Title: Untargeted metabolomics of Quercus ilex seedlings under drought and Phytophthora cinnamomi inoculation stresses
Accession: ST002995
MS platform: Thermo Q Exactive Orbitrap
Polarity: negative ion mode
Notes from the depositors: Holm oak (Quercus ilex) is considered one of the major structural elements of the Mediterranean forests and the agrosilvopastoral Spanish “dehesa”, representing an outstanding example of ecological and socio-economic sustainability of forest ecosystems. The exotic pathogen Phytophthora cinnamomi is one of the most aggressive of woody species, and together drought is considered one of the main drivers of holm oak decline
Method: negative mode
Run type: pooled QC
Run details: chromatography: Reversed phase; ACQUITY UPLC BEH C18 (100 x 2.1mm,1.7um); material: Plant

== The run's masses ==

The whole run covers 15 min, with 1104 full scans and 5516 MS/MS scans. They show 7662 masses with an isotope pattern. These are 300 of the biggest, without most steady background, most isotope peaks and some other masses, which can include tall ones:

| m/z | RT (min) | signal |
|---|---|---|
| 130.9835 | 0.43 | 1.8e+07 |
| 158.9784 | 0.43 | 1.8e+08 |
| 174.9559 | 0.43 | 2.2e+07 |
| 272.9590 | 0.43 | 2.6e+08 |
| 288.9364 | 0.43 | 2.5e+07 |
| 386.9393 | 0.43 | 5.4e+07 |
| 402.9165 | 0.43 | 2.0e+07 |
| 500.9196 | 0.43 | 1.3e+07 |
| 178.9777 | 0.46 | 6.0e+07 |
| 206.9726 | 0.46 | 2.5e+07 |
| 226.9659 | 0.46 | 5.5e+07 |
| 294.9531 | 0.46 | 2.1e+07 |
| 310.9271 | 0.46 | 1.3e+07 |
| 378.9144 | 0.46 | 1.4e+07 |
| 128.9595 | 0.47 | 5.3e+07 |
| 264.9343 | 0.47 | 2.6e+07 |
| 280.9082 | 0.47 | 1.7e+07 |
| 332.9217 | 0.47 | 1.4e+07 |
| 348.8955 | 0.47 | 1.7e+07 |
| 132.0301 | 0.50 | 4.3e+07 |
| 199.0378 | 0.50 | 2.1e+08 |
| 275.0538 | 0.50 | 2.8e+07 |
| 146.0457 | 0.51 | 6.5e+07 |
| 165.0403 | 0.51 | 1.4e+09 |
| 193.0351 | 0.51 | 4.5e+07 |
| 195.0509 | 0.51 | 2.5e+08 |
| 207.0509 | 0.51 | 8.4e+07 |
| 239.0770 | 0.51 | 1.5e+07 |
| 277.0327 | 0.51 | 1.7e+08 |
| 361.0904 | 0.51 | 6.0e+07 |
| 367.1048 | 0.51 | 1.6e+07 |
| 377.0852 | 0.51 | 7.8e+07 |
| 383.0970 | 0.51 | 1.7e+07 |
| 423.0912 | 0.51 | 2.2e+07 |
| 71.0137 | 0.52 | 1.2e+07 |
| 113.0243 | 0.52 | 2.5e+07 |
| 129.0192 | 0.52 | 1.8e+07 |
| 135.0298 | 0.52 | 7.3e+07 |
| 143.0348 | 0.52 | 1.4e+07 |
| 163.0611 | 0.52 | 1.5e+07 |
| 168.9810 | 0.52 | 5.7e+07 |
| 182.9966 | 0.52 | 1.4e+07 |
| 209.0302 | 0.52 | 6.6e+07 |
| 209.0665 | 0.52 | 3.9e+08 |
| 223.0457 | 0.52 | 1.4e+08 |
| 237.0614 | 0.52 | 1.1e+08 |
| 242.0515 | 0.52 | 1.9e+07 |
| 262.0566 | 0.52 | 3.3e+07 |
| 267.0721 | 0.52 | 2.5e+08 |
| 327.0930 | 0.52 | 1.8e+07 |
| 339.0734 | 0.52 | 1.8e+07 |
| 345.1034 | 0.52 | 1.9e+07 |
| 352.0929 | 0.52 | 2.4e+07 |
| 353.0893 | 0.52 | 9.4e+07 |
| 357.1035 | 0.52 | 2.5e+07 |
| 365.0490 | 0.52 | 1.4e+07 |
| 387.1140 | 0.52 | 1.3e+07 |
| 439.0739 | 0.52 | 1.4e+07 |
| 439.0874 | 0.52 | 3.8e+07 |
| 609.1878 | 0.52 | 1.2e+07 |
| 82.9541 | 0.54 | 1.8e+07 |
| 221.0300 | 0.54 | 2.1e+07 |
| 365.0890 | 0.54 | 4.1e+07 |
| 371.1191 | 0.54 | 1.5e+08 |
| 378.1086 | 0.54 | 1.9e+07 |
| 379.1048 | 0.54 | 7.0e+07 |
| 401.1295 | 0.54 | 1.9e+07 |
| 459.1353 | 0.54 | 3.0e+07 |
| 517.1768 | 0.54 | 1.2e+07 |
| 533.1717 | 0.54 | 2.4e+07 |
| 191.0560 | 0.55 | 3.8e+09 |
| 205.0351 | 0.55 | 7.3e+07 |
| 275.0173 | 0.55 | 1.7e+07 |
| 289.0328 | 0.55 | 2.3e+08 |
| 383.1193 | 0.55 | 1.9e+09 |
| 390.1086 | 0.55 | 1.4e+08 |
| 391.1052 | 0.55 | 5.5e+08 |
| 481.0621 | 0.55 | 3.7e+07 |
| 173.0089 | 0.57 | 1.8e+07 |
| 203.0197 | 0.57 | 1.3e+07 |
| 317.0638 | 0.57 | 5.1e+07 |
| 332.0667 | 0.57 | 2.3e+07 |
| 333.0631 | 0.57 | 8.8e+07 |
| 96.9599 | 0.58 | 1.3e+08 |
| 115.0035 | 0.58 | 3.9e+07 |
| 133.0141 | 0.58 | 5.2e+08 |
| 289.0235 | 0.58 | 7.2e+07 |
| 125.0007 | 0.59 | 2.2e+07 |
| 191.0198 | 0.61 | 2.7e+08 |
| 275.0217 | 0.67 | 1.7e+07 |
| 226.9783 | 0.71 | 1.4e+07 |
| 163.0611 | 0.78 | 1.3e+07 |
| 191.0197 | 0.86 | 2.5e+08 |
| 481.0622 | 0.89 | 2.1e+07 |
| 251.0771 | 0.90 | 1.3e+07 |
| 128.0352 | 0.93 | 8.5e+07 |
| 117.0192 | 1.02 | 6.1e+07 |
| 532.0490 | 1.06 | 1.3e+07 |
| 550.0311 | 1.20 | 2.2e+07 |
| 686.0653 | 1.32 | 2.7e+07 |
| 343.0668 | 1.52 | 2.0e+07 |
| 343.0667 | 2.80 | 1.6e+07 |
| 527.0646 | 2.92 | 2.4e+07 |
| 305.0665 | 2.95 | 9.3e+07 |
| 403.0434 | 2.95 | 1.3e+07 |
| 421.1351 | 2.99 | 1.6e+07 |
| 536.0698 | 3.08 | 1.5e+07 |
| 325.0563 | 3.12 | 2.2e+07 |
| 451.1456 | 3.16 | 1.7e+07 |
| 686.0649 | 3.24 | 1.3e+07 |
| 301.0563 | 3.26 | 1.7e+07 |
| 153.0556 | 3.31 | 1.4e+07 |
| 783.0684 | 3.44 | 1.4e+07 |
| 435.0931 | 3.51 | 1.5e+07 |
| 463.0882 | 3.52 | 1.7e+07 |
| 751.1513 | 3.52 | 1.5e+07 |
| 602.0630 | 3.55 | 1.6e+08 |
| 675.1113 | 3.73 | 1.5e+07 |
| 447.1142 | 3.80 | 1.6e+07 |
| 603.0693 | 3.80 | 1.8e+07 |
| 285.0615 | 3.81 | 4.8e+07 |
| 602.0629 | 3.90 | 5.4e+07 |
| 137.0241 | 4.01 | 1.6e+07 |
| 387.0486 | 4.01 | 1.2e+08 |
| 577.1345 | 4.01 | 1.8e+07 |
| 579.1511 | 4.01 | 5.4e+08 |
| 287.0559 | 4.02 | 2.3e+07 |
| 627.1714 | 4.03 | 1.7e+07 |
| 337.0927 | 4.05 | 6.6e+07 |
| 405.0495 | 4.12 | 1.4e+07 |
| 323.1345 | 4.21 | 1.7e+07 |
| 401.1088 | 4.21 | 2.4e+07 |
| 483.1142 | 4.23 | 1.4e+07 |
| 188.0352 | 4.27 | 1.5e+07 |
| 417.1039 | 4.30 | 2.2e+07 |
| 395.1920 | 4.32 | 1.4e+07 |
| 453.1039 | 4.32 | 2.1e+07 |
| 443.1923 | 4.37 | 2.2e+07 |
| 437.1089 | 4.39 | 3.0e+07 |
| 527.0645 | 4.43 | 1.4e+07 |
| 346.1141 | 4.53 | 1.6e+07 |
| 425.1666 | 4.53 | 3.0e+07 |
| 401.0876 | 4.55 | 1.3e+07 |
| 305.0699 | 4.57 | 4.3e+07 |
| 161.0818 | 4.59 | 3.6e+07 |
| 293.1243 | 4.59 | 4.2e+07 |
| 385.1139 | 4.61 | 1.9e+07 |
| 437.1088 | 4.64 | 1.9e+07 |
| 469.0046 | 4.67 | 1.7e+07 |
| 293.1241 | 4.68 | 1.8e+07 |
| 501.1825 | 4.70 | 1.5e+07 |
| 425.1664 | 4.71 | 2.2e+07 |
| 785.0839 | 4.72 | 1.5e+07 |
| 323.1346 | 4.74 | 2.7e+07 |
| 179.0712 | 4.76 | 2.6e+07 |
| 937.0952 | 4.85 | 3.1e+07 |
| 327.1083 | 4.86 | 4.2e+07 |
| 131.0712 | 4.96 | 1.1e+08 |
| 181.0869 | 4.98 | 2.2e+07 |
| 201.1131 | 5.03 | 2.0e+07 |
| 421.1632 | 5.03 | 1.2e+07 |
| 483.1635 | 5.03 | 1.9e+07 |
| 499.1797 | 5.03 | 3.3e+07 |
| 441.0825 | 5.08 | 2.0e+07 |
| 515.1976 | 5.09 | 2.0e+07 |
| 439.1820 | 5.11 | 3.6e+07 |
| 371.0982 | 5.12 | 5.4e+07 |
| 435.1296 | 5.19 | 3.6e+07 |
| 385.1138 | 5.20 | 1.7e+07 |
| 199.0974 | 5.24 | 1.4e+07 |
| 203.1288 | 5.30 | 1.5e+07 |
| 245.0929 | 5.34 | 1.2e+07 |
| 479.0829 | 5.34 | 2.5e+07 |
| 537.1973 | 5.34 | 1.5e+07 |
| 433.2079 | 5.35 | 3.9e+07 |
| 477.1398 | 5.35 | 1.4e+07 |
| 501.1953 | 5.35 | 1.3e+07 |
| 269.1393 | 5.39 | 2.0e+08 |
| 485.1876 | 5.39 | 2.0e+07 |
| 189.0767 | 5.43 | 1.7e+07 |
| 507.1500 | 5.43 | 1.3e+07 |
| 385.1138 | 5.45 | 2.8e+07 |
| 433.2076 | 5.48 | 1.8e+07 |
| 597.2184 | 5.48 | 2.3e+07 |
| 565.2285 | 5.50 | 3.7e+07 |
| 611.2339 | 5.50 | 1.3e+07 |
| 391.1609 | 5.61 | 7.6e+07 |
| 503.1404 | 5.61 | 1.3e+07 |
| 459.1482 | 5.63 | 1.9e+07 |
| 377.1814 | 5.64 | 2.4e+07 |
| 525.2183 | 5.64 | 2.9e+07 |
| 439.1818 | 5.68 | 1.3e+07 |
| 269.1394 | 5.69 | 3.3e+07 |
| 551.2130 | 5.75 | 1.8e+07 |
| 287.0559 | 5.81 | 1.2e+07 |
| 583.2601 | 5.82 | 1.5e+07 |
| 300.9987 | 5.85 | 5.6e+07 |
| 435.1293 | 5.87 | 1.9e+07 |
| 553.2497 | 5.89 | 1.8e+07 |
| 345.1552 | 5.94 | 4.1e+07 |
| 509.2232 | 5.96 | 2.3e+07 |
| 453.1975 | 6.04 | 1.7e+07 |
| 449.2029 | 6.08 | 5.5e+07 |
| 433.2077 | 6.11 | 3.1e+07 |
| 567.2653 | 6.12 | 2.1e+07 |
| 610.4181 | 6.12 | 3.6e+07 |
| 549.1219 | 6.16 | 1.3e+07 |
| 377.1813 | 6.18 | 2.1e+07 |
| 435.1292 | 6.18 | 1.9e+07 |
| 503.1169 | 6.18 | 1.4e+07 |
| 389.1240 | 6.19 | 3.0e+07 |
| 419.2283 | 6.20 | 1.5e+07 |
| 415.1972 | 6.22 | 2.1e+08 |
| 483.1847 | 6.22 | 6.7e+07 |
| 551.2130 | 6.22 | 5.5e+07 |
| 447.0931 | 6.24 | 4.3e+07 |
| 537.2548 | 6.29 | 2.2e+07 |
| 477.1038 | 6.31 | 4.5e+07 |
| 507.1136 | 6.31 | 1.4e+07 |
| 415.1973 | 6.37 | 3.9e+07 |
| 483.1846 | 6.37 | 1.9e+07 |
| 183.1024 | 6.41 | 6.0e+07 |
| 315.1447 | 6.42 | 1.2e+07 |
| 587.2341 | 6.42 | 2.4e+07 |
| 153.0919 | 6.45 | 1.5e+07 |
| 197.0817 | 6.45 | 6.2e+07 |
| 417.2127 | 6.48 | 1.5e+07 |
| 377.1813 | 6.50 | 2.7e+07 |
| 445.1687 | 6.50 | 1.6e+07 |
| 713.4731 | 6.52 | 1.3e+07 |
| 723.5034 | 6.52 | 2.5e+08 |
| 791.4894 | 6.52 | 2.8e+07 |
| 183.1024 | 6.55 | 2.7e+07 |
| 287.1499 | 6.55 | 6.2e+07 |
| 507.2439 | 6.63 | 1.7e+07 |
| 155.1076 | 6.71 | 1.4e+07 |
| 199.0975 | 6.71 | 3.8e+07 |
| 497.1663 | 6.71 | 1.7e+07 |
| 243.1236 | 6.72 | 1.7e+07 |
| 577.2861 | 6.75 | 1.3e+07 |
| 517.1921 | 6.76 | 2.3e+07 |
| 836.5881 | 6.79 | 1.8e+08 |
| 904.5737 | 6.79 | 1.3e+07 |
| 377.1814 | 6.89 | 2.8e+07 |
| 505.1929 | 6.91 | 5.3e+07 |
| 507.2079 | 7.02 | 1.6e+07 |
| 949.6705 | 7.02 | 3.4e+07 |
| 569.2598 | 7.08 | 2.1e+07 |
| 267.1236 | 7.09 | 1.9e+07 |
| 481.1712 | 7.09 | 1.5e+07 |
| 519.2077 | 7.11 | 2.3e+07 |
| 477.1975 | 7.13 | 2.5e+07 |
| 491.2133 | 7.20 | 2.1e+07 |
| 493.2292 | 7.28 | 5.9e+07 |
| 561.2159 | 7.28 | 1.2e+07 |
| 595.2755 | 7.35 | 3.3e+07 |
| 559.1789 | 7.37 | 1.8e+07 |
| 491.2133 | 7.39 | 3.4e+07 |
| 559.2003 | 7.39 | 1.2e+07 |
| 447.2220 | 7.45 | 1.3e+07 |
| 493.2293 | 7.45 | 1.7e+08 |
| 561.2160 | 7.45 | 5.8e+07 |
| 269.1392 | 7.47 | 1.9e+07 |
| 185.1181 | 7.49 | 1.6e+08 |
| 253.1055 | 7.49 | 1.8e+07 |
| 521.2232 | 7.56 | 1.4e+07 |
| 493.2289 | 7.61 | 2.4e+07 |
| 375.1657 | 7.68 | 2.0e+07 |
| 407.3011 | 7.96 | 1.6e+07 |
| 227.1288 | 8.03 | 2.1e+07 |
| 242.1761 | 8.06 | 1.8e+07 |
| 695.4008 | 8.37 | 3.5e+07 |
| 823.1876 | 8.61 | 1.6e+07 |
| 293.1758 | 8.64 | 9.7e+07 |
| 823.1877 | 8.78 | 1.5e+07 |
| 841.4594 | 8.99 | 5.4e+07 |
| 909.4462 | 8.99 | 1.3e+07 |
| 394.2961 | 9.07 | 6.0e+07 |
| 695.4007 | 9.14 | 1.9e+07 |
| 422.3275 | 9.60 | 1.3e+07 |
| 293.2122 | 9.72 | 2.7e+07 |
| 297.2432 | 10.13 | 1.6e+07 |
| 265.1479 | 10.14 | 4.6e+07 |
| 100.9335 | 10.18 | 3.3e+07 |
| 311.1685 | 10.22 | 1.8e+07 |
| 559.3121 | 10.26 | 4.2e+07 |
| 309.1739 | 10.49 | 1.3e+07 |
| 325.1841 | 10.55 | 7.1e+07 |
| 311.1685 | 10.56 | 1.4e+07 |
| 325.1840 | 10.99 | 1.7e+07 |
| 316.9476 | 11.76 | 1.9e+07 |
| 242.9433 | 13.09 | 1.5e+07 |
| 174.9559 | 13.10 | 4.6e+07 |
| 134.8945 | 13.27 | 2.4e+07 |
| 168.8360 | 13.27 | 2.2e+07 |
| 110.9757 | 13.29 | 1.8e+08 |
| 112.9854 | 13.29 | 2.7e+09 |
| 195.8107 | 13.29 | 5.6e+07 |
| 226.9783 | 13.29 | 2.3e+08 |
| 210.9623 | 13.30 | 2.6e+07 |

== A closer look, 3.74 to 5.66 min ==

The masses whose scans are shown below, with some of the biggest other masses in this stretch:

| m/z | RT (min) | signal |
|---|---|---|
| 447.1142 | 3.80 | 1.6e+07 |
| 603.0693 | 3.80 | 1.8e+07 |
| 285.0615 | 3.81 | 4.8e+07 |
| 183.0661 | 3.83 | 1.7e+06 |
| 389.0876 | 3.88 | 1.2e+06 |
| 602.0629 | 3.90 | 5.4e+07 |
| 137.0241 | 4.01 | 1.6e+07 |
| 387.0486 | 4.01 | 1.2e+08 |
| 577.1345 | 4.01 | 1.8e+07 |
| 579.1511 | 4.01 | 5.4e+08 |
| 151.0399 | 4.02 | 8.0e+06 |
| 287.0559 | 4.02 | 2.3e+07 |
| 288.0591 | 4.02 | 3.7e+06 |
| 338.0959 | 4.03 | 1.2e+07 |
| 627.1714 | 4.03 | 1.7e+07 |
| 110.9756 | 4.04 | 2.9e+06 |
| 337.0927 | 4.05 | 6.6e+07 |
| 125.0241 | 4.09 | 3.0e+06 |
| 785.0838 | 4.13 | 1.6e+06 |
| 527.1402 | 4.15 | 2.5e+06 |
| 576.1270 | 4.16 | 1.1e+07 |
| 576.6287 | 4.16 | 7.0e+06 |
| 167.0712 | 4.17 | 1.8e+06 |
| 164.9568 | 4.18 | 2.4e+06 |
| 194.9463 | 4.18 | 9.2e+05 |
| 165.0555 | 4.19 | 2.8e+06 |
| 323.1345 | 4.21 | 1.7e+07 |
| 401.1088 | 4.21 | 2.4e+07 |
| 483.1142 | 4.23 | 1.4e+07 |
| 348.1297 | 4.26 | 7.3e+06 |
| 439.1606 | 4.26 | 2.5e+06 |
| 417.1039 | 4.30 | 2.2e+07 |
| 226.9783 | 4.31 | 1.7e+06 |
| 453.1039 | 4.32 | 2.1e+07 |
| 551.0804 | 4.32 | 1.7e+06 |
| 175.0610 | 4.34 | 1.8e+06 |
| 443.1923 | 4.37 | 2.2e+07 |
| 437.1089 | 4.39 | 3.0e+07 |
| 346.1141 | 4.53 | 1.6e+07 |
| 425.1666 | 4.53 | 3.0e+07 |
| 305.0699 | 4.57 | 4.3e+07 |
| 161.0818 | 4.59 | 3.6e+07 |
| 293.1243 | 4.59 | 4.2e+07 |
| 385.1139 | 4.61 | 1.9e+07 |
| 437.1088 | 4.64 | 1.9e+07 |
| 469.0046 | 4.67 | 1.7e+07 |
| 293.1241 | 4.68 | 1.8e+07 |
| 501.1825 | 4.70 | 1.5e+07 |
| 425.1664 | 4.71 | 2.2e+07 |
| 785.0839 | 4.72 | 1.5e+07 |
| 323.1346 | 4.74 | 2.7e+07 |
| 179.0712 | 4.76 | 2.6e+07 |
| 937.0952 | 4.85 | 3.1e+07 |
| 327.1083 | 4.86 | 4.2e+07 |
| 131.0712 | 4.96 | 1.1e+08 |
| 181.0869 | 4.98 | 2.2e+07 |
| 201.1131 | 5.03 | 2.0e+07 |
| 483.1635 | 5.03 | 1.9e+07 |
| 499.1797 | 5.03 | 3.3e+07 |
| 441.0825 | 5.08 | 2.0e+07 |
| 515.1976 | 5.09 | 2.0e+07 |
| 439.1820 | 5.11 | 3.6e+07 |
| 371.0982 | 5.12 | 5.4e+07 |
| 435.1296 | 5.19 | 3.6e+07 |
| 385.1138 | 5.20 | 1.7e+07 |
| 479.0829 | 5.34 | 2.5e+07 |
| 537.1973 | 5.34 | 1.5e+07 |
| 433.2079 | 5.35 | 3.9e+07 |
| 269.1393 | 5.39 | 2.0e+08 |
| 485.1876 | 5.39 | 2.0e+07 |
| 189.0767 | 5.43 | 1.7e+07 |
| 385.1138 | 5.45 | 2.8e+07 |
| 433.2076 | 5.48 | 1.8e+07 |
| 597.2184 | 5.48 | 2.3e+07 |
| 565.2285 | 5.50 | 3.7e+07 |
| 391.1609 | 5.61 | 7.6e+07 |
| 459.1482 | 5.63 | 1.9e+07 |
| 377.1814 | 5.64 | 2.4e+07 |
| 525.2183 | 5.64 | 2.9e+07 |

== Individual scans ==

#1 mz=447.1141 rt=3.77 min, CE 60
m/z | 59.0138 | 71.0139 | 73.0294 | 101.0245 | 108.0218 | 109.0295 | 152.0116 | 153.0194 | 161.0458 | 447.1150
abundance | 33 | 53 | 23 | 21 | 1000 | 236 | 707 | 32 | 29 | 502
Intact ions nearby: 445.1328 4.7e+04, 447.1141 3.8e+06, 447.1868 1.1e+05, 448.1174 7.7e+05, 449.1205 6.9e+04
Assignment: [M-H]- of C18H24O13; a weak lead is O=C(O)c1cc(OC2OC(CO)C(O)C(O)C2OC2OCC(O)(CO)C2O)ccc1O or something close to it. Estimated probability 0.64. Class: Organooxygen compounds.
Annotated peaks: 447.1150: C18H23O13- (precursor); 152.0116: C7H4O4-•; 109.0295: C6H5O2-; 108.0218: C6H4O2-•; 71.0139: C3H3O2-

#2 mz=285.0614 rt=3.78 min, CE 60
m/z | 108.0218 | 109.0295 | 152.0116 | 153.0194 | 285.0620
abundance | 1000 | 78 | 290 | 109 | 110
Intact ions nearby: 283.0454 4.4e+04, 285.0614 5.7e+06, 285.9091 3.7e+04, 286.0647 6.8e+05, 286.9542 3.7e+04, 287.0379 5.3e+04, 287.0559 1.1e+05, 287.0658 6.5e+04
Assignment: [M-H]- of C12H14O8; a weak lead is O=C(O)c1cc(OC2OCC(O)C(O)C2O)ccc1O or something close to it. Estimated probability 0.53. Class: Organooxygen compounds.
Annotated peaks: 285.0620: C12H13O8- (precursor); 153.0194: C7H5O4- (C5H8O4 lost); 152.0116: C7H4O4-•; 109.0295: C6H5O2- (C6H8O6 lost); 108.0218: C6H4O2-•
Candidates for C12H14O8 [M-H]-, with the chance of each: 0.41 O=C(O)c1cc(OC2OCC(O)C(O)C2O)ccc1O; 0.04 2,3-dihydroxybenzoic acid, O=C(O)c1cccc(OC2OCC(O)C(O)C2O)c1O; 0.55 something else

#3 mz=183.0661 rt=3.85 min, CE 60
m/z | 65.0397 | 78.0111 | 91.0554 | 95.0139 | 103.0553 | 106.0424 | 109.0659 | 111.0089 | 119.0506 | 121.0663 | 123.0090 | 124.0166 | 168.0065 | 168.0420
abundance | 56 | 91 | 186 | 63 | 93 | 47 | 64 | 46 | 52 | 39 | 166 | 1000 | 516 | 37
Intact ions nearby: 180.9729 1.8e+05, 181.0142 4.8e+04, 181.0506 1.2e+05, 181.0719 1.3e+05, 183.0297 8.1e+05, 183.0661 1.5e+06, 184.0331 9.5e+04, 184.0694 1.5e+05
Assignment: Ion C9H11O4-, likely [M-H]- of C9H12O4; structure open. Estimated probability 0.90.
Annotated peaks: 124.0166: C6H4O3-•; 119.0506: C8H7O- (CH2O2 + H2O lost); 111.0089: C5H3O3- (C4H8O lost); 109.0659: C7H9O- (C2H2O3 lost); 103.0553: C8H7- (CH4O4 lost); 95.0139: C5H3O2- (C4H8O2 lost); 91.0554: C7H7- (C2H4O4 lost); 65.0397: C5H5- (C4H6O4 lost)

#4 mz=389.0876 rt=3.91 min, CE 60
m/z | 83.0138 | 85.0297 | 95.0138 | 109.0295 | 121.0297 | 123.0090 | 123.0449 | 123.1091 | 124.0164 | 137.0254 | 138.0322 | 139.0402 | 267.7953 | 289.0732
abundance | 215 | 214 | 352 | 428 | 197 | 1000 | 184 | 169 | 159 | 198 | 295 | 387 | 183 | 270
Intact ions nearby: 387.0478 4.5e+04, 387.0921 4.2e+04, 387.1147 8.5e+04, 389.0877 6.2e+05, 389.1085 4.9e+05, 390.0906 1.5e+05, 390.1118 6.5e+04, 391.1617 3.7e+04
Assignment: Best ion formula, uncertain: C19H17O9-. Estimated probability 0.76.
Annotated peaks: 139.0402: C7H7O3-; 138.0322: C7H6O3-•; 137.0254: C7H5O3-; 124.0164: C6H4O3-•; 123.0449: C7H7O2-; 121.0297: C7H5O2-; 109.0295: C6H5O2-; 95.0138: C5H3O2-; 85.0297: C4H5O2-; 83.0138: C4H3O2-

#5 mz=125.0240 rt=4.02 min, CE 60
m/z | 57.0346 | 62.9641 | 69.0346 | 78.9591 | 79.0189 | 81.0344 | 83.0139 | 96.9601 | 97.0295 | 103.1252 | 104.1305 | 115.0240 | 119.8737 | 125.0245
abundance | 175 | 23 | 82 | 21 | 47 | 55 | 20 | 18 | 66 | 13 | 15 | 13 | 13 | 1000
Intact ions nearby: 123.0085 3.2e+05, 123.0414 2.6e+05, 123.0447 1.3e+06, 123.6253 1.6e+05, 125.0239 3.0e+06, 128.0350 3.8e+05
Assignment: Ion formula C6H5O3-; adduct and structure open. This scan alone may not settle the call. Estimated probability 0.96.
Annotated peaks: 125.0245: C6H5O3- (precursor); 97.0295: C5H5O2- (CO lost); 83.0139: C4H3O2- (C2H2O lost); 81.0344: C5H5O- (CO2 lost); 79.0189: C5H3O- (CH2O2 lost); 69.0346: C4H5O- (C2O2 lost)

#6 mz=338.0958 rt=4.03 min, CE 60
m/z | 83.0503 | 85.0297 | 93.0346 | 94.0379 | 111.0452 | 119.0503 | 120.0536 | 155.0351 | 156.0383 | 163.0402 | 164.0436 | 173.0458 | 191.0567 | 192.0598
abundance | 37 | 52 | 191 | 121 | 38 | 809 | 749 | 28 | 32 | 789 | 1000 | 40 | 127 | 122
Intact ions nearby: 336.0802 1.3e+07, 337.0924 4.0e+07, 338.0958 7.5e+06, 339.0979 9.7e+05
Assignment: Ion formula C16H17O8-; adduct and structure open. What was isolated is the M+1 isotope of that ion.

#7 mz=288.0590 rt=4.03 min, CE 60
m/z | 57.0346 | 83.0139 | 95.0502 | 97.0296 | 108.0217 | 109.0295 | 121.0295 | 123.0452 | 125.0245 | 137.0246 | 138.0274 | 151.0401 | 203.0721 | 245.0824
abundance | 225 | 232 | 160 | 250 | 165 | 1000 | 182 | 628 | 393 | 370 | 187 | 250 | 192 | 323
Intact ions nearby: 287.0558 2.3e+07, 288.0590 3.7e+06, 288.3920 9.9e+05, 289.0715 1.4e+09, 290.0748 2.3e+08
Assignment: Ion C15H11O6-, likely [M-H]- of C15H12O6; structure open. What was isolated is the M+1 isotope of that ion. Estimated probability 0.84.

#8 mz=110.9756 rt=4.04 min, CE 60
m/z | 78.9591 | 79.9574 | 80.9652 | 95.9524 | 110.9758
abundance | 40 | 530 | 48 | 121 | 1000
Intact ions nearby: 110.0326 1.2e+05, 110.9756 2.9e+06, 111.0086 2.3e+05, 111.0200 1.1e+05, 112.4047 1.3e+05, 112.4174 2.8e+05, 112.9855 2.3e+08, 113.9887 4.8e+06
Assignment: Likely Methyl bisulfate, COS(=O)(=O)O (CH4O4S, [M-H]-). Estimated probability 0.81. Class: Organic sulfuric acids and derivatives.
Annotated peaks: 110.9758: CH3O4S- (precursor); 80.9652: HO3S- (CH2O lost)
Candidates for CH4O4S [M-H]-, with the chance of each: 0.81 Methyl bisulfate, COS(=O)(=O)O; 0.19 something else

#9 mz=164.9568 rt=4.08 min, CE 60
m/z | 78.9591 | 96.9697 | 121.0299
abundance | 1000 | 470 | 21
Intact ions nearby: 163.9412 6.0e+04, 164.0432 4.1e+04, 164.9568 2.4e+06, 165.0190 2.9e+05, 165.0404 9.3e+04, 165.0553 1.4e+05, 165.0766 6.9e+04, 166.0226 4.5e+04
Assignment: Ion CH3NaO6P-, likely [M+Na-2H]- of CH5O6P; structure open. This ion alone may not settle the call. Estimated probability 0.75.
Annotated peaks: 96.9697: H2O4P- (CHNaO2 lost); 78.9591: O3P- (CH3NaO3 lost)

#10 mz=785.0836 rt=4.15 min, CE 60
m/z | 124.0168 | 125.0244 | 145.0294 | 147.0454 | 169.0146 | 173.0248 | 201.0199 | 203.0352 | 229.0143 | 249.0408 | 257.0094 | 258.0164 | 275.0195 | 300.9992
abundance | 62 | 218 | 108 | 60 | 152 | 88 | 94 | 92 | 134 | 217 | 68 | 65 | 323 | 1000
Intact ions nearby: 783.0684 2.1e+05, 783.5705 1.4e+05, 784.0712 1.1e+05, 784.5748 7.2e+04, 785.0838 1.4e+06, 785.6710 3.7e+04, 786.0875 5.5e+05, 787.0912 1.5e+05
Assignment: Ion C34H25O22-, likely [M-H]- of C34H26O22; structure open. Estimated probability 0.97. Class: Tannins.
Annotated peaks: 275.0195: C13H7O7-; 249.0408: C12H9O6-; 203.0352: C11H7O4-; 169.0146: C7H5O5-; 147.0454: C9H7O2-; 145.0294: C9H5O2-; 125.0244: C6H5O3-
Candidates for C34H26O22 [M-H]-, with the chance of each: 0.09 Tellimagrandin I, O=CC(OC(=O)c1cc(O)c(O)c(O)c1)C(OC(=O)c1cc(O)c(O)c(O)c1)C1OC(=O)c2cc(O)c(O)c(O)c2-c2c(cc(O)c(O)c2O)C(=O)OCC1O; 0.06 O=C(OCC1OC(OC(=O)c2cc(O)c(O)c(O)c2)C(O)C2OC(=O)c3cc(O)c(O)c(O)c3-c3c(cc(O)c(O)c3O)C(=O)OC12)c1cc(O)c(O)c(O)c1; 0.85 something else

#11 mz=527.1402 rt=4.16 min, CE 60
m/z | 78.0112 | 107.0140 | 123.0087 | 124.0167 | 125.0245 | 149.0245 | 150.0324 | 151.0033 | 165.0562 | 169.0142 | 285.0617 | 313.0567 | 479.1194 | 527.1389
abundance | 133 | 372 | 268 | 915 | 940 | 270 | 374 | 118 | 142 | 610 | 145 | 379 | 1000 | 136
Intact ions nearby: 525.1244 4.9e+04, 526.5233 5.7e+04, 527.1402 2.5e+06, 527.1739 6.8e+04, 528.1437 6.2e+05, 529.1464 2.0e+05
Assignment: [M-H]- of C23H28O14; a weak lead is COc1cc(C(O)C(CO)OC2OC(COC(=O)c3cc(O)c(O)c(O)c3)C(O)C(O)C2O)ccc1O or something close to it. Estimated probability 0.51.
Annotated peaks: 527.1389: C23H27O14- (precursor); 479.1194: C22H23O12- (CH4O2 lost); 313.0567: C13H13O9-; 285.0617: C12H13O8-; 169.0142: C7H5O5-; 165.0562: C9H9O3-; 150.0324: C8H6O3-•; 149.0245: C8H5O3-; 125.0245: C6H5O3-; 124.0167: C6H4O3-•

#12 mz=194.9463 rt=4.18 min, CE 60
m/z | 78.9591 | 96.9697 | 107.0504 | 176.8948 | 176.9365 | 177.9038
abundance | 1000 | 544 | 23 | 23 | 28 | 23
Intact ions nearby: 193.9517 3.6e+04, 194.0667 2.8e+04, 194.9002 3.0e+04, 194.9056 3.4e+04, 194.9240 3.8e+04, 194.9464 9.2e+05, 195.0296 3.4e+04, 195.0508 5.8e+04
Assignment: Reads as inorganic or metal-containing ion. Estimated probability 0.80.

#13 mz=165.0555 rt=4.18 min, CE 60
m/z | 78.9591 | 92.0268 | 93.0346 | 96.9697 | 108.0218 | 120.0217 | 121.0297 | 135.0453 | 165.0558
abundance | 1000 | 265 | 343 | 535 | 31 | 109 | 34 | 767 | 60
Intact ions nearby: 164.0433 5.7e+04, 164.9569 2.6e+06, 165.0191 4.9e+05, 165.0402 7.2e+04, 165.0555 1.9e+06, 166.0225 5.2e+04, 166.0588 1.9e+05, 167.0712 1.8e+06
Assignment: Ion formula C9H9O3-; adduct and structure open. Some main peaks are unassigned, so the spectrum may be mixed. The spectrum may be mixed.

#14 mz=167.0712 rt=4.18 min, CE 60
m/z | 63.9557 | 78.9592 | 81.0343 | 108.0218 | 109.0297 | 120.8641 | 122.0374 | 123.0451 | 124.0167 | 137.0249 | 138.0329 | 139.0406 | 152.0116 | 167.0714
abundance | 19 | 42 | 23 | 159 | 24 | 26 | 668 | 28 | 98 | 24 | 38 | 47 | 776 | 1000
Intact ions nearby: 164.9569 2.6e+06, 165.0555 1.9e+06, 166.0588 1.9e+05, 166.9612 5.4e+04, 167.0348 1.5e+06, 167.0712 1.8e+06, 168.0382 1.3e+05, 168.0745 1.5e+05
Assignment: Ion C9H11O3-, likely [M-H]- of C9H12O3; structure open. Estimated probability 0.99.
Annotated peaks: 167.0714: C9H11O3- (precursor); 139.0406: C7H7O3- (C2H4 lost); 124.0167: C6H4O3-•; 122.0374: C7H6O2-•; 108.0218: C6H4O2-•
Candidates for C9H12O3 [M-H]-, with the chance of each: 0.48 4-(3-hydroxypropyl)benzene-1,2-diol, OCCCc1ccc(O)c(O)c1; 0.52 something else

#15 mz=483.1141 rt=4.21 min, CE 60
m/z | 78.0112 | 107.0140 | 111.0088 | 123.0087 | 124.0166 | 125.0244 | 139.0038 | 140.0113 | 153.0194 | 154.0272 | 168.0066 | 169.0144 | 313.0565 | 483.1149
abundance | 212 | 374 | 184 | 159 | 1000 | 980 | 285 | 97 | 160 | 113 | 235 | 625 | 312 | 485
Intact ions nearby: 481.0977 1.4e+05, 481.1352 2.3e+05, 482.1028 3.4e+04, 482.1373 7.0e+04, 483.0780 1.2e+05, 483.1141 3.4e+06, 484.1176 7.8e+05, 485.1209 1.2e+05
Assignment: [M-H]- of C21H24O13; a weak lead is COc1cc(OC2OC(COC(=O)c3cc(O)c(O)c(O)c3)C(O)C(O)C2O)cc(O)c1OC or something close to it. Estimated probability 0.52. Class: Organooxygen compounds.
Annotated peaks: 483.1149: C21H23O13- (precursor); 313.0565: C13H13O9- (C8H10O4 lost); 169.0144: C7H5O5-; 168.0066: C7H4O5-•; 154.0272: C7H6O4-•; 153.0194: C7H5O4-; 125.0244: C6H5O3-; 124.0166: C6H4O3-•; 111.0088: C5H3O3-
Candidates for C21H24O13 [M-H]-, with the chance of each: 0.07 COc1cc(OC2OC(COC(=O)c3cc(O)c(O)c(O)c3)C(O)C(O)C2O)cc(O)c1OC; 0.03 COc1cc(OC2OC(COC(=O)c3cc(O)c(O)c(O)c3)C(O)C(O)C2O)cc(OC)c1O; 0.90 something else

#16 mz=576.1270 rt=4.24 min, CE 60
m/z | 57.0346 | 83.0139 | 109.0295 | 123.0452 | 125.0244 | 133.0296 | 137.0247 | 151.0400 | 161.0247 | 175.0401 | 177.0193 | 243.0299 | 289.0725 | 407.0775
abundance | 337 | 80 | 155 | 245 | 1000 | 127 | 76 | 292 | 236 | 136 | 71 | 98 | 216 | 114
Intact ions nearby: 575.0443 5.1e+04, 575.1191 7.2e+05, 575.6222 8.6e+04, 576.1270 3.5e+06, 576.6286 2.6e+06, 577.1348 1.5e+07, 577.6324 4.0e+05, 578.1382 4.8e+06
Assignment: Reads as multiply charged ion. This ion alone may not settle the call. Estimated probability 0.90.

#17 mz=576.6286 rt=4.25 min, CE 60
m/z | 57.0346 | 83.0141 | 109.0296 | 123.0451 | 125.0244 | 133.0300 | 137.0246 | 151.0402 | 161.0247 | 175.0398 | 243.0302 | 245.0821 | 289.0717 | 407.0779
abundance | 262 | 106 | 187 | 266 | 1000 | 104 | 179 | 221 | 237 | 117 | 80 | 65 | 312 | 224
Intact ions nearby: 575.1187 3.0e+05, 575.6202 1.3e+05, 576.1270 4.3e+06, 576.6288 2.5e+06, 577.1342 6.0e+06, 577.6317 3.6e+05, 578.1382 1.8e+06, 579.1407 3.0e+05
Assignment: Fragments with one fitting formula: 125.0244 C6H5O3-, 123.0451 C7H7O2-, 109.0296 C6H5O2-, 83.0141 C4H3O2-, 57.0346 C3H5O-. Formula: undetermined. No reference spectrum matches.

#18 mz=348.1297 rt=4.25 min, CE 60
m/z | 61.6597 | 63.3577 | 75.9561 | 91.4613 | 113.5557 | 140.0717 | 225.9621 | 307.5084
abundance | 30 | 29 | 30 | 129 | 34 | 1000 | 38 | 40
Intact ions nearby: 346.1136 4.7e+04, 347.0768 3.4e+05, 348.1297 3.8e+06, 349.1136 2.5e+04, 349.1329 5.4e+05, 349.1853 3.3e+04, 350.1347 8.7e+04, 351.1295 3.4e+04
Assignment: Ion formula C14H22NO9-; adduct and structure open. Estimated probability 0.96.
Annotated peaks: 140.0717: C7H10NO2-

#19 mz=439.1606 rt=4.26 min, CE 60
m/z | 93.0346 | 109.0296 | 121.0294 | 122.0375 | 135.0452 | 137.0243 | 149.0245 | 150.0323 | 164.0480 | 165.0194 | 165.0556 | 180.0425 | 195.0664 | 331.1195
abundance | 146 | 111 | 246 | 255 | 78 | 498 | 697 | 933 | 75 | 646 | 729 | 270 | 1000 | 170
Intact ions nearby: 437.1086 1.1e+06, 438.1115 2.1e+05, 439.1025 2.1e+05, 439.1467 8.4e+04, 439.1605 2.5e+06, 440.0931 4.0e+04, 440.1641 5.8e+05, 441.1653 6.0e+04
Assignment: [M-H]- of C21H28O10; best candidate, uncertain: COc1cc(C(O)C(CO)Oc2c(OC)cc(C(O)C(O)CO)cc2OC)ccc1O. Estimated probability 0.62.
Annotated peaks: 331.1195: C18H19O6- (C3H8O4 lost); 195.0664: C10H11O4-; 180.0425: C9H8O4-•; 165.0556: C9H9O3-; 165.0194: C8H5O4-; 150.0323: C8H6O3-•; 149.0245: C8H5O3-; 137.0243: C7H5O3-; 135.0452: C8H7O2-; 122.0375: C7H6O2-•; 121.0294: C7H5O2-; 109.0296: C6H5O2-; 93.0346: C6H5O-
Candidates for C21H28O10 [M-H]-, with the chance of each: 0.62 COc1cc(C(O)C(CO)Oc2c(OC)cc(C(O)C(O)CO)cc2OC)ccc1O; 0.38 something else

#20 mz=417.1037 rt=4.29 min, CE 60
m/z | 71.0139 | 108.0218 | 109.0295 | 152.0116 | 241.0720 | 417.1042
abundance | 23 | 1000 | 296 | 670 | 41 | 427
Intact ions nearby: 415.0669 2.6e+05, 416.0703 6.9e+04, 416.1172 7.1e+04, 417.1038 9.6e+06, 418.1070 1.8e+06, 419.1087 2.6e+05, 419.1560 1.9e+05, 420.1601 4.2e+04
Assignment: [M-H]- of C17H22O12; a weak lead is O=C(O)c1cc(OC2OCC(O)C(O)C2OC2OCC(O)(CO)C2O)ccc1O or something close to it. Estimated probability 0.52. Class: Organooxygen compounds.
Annotated peaks: 417.1042: C17H21O12- (precursor); 241.0720: C11H13O6- (C6H8O6 lost); 152.0116: C7H4O4-•; 109.0295: C6H5O2-; 108.0218: C6H4O2-•
Candidates for C17H22O12 [M-H]-, with the chance of each: 0.30 O=C(O)c1cc(OC2OCC(O)C(O)C2OC2OCC(O)(CO)C2O)ccc1O; 0.70 something else

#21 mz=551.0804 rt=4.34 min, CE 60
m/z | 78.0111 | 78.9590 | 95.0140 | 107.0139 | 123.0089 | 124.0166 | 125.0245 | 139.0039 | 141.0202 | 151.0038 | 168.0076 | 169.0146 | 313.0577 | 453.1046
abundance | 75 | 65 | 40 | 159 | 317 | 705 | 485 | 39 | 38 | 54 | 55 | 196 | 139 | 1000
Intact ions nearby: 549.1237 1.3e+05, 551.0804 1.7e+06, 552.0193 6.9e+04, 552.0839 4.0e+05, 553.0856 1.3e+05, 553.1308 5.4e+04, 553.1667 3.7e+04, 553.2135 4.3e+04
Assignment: Mass differences fit H3PO4 to 453.1046. Fragments with one fitting formula: 125.0245 C6H5O3-. Formula: undetermined. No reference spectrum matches.

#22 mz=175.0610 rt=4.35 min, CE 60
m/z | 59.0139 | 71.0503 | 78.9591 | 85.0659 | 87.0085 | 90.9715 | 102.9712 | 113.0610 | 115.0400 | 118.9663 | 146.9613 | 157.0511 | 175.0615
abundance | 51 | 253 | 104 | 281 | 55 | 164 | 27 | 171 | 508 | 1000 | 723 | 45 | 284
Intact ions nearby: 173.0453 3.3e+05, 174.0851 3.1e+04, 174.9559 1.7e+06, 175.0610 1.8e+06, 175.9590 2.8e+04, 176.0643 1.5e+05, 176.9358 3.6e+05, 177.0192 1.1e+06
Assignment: Ion formula C7H11O5-; adduct and structure open. Some main peaks are unassigned, so the spectrum may be mixed.

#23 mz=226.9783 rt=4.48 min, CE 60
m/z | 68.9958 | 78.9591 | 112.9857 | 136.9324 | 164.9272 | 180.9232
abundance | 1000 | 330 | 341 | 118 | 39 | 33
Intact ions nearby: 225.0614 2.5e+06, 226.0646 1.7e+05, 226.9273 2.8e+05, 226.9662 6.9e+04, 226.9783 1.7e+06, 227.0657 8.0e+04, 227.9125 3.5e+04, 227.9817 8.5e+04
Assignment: Ion formula C4HF6O4-; adduct and structure open. Estimated probability 0.98. Class: Carboxylic acids and derivatives.
Annotated peaks: 112.9857: C2F3O2- (C2HF3O2 lost); 68.9958: CF3- (C3HF3O4 lost)

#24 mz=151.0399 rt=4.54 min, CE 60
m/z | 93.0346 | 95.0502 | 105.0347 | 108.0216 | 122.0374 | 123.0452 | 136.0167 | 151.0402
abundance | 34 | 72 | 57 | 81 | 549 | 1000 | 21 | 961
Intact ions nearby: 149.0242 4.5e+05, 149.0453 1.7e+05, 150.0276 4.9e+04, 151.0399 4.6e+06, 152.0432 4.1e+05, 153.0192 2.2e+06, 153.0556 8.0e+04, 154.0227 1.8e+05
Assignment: Ion formula C8H7O3-; adduct and structure open. Estimated probability 1.00.
Annotated peaks: 151.0402: C8H7O3- (precursor); 123.0452: C7H7O2- (CO lost); 122.0374: C7H6O2-•; 105.0347: C7H5O- (CH2O2 lost); 95.0502: C6H7O- (C2O2 lost)

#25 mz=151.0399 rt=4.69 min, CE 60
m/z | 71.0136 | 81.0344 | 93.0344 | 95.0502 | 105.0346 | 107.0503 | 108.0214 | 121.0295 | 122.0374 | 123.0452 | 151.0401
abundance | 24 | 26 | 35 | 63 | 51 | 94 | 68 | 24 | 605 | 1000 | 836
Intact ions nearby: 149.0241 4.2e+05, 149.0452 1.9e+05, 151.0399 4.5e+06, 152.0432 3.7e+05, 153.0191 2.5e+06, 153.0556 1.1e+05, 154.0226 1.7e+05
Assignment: Ion formula C8H7O3-; adduct and structure open. May be an in-source fragment. Estimated probability 1.00.
Annotated peaks: 151.0401: C8H7O3- (precursor); 123.0452: C7H7O2- (CO lost); 122.0374: C7H6O2-•; 107.0503: C7H7O- (CO2 lost); 105.0346: C7H5O- (CH2O2 lost); 95.0502: C6H7O- (C2O2 lost)

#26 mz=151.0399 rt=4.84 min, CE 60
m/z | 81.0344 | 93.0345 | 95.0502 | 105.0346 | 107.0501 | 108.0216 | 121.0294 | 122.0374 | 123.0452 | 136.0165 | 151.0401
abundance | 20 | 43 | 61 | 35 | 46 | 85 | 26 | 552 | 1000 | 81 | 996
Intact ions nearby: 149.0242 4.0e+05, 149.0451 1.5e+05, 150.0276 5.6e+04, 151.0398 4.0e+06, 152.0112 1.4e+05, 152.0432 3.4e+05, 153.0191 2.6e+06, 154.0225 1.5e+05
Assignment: Ion formula C8H7O3-; adduct and structure open. Estimated probability 1.00.
Annotated peaks: 151.0401: C8H7O3- (precursor); 123.0452: C7H7O2- (CO lost); 122.0374: C7H6O2-•; 107.0501: C7H7O- (CO2 lost); 95.0502: C6H7O- (C2O2 lost); 93.0345: C6H5O- (C2H2O2 lost)

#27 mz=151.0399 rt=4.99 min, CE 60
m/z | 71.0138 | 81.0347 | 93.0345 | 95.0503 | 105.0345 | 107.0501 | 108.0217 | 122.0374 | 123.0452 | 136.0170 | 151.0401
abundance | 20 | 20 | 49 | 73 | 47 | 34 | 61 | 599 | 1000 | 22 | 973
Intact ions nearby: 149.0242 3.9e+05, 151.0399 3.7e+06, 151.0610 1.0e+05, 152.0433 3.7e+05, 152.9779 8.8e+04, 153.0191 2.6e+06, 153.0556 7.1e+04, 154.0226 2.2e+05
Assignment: Ion formula C8H7O3-; adduct and structure open. Estimated probability 1.00.
Annotated peaks: 151.0401: C8H7O3- (precursor); 123.0452: C7H7O2- (CO lost); 122.0374: C7H6O2-•; 105.0345: C7H5O- (CH2O2 lost); 95.0503: C6H7O- (C2O2 lost); 93.0345: C6H5O- (C2H2O2 lost)

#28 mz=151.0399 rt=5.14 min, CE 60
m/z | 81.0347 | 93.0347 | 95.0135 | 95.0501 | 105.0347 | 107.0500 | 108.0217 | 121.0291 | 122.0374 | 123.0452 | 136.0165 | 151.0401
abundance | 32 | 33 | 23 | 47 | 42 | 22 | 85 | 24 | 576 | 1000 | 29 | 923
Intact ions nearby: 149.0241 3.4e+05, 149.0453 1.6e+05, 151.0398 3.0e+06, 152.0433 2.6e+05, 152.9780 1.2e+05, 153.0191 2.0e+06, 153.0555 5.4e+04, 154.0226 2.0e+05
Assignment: Ion formula C8H7O3-; adduct and structure open. Estimated probability 1.00.
Annotated peaks: 151.0401: C8H7O3- (precursor); 123.0452: C7H7O2- (CO lost); 122.0374: C7H6O2-•; 105.0347: C7H5O- (CH2O2 lost); 95.0501: C6H7O- (C2O2 lost)

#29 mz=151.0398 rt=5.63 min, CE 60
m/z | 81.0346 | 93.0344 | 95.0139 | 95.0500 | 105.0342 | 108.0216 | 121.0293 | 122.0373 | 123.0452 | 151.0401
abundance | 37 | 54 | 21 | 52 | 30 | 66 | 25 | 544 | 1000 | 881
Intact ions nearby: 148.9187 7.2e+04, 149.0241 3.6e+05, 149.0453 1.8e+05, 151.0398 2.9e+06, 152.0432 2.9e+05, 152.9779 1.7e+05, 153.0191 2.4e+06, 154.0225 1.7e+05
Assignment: Ion formula C8H7O3-; adduct and structure open. May be an in-source fragment. Estimated probability 1.00.
Annotated peaks: 151.0401: C8H7O3- (precursor); 123.0452: C7H7O2- (CO lost); 122.0373: C7H6O2-•; 95.0500: C6H7O- (C2O2 lost); 93.0344: C6H5O- (C2H2O2 lost)

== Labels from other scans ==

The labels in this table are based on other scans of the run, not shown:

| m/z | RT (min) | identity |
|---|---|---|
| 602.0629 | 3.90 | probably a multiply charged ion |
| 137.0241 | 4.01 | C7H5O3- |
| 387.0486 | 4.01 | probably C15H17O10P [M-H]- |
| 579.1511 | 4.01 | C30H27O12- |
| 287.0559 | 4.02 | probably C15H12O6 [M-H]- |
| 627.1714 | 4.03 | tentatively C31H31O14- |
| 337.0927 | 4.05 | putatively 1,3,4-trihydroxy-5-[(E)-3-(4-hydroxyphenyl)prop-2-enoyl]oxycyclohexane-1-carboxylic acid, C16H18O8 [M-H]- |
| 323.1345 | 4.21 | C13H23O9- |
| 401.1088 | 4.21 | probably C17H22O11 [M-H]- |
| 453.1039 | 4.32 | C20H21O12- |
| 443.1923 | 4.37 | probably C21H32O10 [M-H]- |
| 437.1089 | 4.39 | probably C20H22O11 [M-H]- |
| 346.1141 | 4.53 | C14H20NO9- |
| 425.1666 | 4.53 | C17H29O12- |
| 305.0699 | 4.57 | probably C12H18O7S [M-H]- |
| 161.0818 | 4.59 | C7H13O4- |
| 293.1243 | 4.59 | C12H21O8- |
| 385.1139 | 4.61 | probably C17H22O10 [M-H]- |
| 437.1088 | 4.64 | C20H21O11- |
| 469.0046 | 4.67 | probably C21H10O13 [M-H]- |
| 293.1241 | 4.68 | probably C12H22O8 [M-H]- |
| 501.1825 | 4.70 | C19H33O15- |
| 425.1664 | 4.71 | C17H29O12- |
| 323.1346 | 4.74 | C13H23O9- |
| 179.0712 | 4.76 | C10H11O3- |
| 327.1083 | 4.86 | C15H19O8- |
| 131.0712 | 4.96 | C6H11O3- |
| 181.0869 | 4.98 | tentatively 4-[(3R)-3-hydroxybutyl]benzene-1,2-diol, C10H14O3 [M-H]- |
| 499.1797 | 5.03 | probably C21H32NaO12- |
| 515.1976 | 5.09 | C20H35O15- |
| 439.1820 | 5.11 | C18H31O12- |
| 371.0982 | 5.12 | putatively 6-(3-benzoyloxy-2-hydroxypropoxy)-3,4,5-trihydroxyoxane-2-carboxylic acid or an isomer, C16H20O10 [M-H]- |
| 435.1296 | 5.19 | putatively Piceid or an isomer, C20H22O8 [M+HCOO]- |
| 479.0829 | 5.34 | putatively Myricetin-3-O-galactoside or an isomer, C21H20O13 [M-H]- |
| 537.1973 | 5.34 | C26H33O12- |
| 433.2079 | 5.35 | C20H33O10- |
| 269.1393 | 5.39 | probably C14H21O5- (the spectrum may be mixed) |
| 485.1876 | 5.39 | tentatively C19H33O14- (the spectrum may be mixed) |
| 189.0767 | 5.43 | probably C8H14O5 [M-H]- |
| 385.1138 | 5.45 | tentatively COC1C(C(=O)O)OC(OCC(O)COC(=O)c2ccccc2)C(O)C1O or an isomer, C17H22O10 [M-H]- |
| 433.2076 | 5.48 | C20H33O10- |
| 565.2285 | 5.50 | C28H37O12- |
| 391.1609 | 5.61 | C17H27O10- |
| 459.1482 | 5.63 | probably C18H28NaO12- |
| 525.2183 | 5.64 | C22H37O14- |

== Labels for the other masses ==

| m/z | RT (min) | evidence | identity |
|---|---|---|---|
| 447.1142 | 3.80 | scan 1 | tentatively O=C(O)c1cc(OC2OC(CO)C(O)C(O)C2OC2OCC(O)(CO)C2O)ccc1O or an isomer, C18H24O13 [M-H]- |
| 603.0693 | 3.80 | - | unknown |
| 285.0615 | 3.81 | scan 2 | tentatively O=C(O)c1cc(OC2OCC(O)C(O)C2O)ccc1O or an isomer, C12H14O8 [M-H]- |
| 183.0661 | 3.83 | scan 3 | probably C9H12O4 [M-H]- |
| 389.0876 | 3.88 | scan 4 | tentatively C19H17O9- |
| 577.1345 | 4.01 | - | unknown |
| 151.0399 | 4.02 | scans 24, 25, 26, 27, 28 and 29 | C8H7O3- |
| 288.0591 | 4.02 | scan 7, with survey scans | probably an isotope peak of 287.0559 |
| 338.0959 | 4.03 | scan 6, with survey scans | probably an isotope peak of 337.0927 |
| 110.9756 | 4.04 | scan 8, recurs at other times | likely Methyl bisulfate, CH4O4S [M-H]- (perhaps background, or a peak's tail) |
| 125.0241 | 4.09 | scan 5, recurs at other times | probably C6H5O3- (perhaps background, or a peak's tail) |
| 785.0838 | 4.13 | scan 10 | probably C34H26O22 [M-H]- |
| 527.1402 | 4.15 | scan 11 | tentatively COc1cc(C(O)C(CO)OC2OC(COC(=O)c3cc(O)c(O)c(O)c3)C(O)C(O)C2O)ccc1O or an isomer, C23H28O14 [M-H]- |
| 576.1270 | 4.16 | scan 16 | probably a multiply charged ion |
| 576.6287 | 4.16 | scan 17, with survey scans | probably an isotope peak of 576.1270 |
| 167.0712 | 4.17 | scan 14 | probably C9H12O3 [M-H]- |
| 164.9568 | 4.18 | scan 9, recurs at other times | probably CH5O6P [M+Na-2H]- (perhaps background, or a peak's tail) |
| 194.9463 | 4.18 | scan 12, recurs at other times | probably an inorganic or metal-containing ion (perhaps background, or a peak's tail) |
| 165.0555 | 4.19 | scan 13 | probably C9H9O3- (the spectrum may be mixed) |
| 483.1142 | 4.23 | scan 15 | tentatively COc1cc(OC2OC(COC(=O)c3cc(O)c(O)c(O)c3)C(O)C(O)C2O)cc(O)c1OC or an isomer, C21H24O13 [M-H]- |
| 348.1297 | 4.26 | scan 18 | C14H22NO9- |
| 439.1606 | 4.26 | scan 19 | tentatively COc1cc(C(O)C(CO)Oc2c(OC)cc(C(O)C(O)CO)cc2OC)ccc1O, C21H28O10 [M-H]- |
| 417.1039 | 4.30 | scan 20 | tentatively O=C(O)c1cc(OC2OCC(O)C(O)C2OC2OCC(O)(CO)C2O)ccc1O or an isomer, C17H22O12 [M-H]- |
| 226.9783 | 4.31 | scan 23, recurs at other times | C4HF6O4- (perhaps background, or a peak's tail) |
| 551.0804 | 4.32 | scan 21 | unknown |
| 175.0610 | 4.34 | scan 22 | probably C7H11O5- (the spectrum may be mixed) |
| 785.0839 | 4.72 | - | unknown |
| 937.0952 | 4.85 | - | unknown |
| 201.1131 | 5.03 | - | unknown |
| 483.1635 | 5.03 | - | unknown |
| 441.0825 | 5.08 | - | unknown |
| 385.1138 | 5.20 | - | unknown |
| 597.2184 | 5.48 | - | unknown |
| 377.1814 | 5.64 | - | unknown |